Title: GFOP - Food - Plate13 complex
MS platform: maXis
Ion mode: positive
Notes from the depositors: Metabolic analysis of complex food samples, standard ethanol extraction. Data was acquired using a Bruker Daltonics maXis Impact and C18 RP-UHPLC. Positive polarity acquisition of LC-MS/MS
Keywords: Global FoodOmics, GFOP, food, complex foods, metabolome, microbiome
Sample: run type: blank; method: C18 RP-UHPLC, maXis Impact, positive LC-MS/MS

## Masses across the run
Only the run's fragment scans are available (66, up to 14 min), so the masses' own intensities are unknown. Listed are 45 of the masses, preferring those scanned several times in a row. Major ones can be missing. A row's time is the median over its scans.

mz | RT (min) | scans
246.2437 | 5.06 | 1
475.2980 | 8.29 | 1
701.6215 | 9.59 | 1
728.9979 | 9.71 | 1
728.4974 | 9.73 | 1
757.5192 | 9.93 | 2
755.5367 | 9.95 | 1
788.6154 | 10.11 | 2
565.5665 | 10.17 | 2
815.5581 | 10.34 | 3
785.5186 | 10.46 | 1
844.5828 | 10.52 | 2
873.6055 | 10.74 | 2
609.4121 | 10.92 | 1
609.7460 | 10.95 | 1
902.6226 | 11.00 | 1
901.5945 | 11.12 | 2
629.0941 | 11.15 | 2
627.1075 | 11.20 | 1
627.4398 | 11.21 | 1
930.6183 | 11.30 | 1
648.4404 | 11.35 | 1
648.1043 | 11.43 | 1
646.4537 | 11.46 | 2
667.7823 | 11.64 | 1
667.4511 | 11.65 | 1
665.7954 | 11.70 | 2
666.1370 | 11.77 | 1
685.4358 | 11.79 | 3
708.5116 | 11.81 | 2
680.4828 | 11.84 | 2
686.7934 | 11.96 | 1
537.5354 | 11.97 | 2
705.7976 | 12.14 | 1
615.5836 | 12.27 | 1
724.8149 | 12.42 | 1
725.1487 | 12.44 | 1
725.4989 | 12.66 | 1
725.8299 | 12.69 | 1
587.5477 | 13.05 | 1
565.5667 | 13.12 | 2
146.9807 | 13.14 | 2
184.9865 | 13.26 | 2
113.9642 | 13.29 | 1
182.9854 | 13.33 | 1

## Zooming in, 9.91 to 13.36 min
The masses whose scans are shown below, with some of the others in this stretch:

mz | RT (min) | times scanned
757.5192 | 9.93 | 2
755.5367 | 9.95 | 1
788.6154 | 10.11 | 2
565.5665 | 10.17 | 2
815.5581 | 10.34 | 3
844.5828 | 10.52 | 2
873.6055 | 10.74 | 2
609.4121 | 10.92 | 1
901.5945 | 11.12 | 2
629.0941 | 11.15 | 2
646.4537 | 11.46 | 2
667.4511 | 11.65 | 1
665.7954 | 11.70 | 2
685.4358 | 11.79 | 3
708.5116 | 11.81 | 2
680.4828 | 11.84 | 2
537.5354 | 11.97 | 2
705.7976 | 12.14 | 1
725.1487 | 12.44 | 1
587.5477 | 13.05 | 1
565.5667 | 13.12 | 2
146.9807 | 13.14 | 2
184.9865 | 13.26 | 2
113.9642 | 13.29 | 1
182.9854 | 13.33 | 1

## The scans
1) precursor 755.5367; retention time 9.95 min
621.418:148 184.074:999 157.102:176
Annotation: Ion formula probably C41H76N2O8P+. Confidence 0.54.
Peaks:
  184.074 = C5H15NO4P+
  621.418 = C35H60NO6P+•

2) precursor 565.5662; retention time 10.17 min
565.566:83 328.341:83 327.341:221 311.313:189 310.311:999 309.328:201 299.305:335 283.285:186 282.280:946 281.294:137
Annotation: Tentatively N-[2-(hexadecanoylamino)ethyl]octadecanamide, CCCCCCCCCCCCCCCCCC(=O)NCCNC(=O)CCCCCCCCCCCCCCC or a related isomer (C36H72N2O2, [M+H]+). Confidence 0.52. Class: Fatty Acyls.
Candidates for C36H72N2O2 [M+H]+, with the chance of each:
  N-[2-(hexadecanoylamino)ethyl]octadecanamide, CCCCCCCCCCCCCCCCCC(=O)NCCNC(=O)CCCCCCCCCCCCCCC 0.43
  something else 0.57
Peaks:
  281.294 = C18H37N2+
  282.280 = C18H36NO+
  299.305 = C18H39N2O+
  309.328 = C20H41N2+
  310.311 = C20H40NO+
  565.566 = C36H73N2O2+ precursor

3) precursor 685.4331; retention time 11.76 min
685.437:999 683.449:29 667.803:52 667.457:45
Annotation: Ion formula probably C42H63NaO4P+. This ion alone may not settle the call.

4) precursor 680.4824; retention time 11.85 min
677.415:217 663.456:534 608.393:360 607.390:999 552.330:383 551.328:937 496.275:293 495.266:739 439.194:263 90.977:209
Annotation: Ion formula probably C42H67NO4P+. Confidence 0.74. Class: Organic phosphoric acids and derivatives.
Peaks:
  495.266 = C30H40O4P+
  496.275 = C30H41O4P+•
  551.328 = C34H48O4P+
  607.390 = C38H56O4P+
  663.456 = C42H64O4P+

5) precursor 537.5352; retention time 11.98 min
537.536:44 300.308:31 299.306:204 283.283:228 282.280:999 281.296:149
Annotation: Tentatively N-[2-(hexadecanoylamino)ethyl]hexadecanamide, CCCCCCCCCCCCCCCC(=O)NCCNC(=O)CCCCCCCCCCCCCCC or a related isomer (C34H68N2O2, [M+H]+). Confidence 0.68. Class: Fatty Acyls.
Peaks:
  281.296 = C18H37N2+
  282.280 = C18H36NO+
  299.306 = C18H39N2O+
  537.536 = C34H69N2O2+ precursor

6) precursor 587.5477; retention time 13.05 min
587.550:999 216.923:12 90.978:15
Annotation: Ion formula probably C36H72N2NaO2+. This ion alone may not settle the call.

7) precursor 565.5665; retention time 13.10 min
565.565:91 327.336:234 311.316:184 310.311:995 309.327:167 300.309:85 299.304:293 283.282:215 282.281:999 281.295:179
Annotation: Tentatively N-[2-(hexadecanoylamino)ethyl]octadecanamide, CCCCCCCCCCCCCCCCCC(=O)NCCNC(=O)CCCCCCCCCCCCCCC or a related isomer (C36H72N2O2, [M+H]+). Confidence 0.65. Class: Fatty Acyls.
Peaks:
  281.295 = C18H37N2+
  282.281 = C18H36NO+
  299.304 = C18H39N2O+
  309.327 = C20H41N2+
  310.311 = C20H40NO+
  327.336 = C20H43N2O+
  565.565 = C36H73N2O2+ precursor

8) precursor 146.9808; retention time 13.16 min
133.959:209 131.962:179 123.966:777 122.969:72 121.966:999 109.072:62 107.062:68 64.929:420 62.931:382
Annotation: Likely inorganic or metal-containing ion. Confidence 0.80.

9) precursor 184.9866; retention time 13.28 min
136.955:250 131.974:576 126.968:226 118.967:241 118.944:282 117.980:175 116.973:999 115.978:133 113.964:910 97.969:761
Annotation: Likely inorganic or metal-containing ion. A better scan would help confirm this. Confidence 0.62.

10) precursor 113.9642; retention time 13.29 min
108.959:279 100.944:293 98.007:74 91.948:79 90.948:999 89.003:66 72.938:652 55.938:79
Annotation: Likely inorganic or metal-containing ion. Confidence 0.80.

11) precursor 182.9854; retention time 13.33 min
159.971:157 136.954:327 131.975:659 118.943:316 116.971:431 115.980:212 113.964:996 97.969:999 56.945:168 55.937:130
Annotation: Likely inorganic or metal-containing ion. Confidence 0.80.

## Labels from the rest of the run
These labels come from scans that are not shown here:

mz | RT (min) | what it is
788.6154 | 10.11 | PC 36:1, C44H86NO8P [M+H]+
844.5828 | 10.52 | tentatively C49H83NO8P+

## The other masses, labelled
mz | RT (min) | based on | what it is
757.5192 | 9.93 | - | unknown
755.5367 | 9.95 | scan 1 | tentatively C41H76N2O8P+
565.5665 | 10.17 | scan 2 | tentatively N-[2-(hexadecanoylamino)ethyl]octadecanamide or an isomer, C36H72N2O2 [M+H]+, usually a lab contaminant
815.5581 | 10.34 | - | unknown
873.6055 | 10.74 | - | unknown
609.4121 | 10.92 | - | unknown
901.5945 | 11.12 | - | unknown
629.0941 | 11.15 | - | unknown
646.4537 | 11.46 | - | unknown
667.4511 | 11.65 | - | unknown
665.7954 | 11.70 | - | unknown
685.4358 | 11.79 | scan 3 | tentatively C42H63NaO4P+
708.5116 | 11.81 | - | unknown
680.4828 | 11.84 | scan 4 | tentatively C42H67NO4P+
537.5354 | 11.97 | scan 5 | tentatively N-[2-(hexadecanoylamino)ethyl]hexadecanamide or an isomer, C34H68N2O2 [M+H]+, usually a lab contaminant
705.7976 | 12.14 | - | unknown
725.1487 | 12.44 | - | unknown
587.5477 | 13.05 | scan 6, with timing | probably [M+Na]+ of the molecule that gives 565.5667 (tentatively N-[2-(hexadecanoylamino)ethyl]octadecanamide or an isomer), usually a lab contaminant
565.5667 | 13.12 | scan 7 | tentatively N-[2-(hexadecanoylamino)ethyl]octadecanamide or an isomer, C36H72N2O2 [M+H]+, usually a lab contaminant
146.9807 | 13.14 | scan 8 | probably an inorganic or metal-containing ion
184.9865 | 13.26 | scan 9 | probably an inorganic or metal-containing ion
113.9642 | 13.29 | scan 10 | probably an inorganic or metal-containing ion
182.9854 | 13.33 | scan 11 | probably an inorganic or metal-containing ion

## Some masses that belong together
- At 13.12 min, 2 masses probably come from one molecule, tentatively N-[2-(hexadecanoylamino)ethyl]octadecanamide or an isomer (C36H72N2O2), usually a lab contaminant: 565.5667 [M+H]+ and 587.5477 [M+Na]+.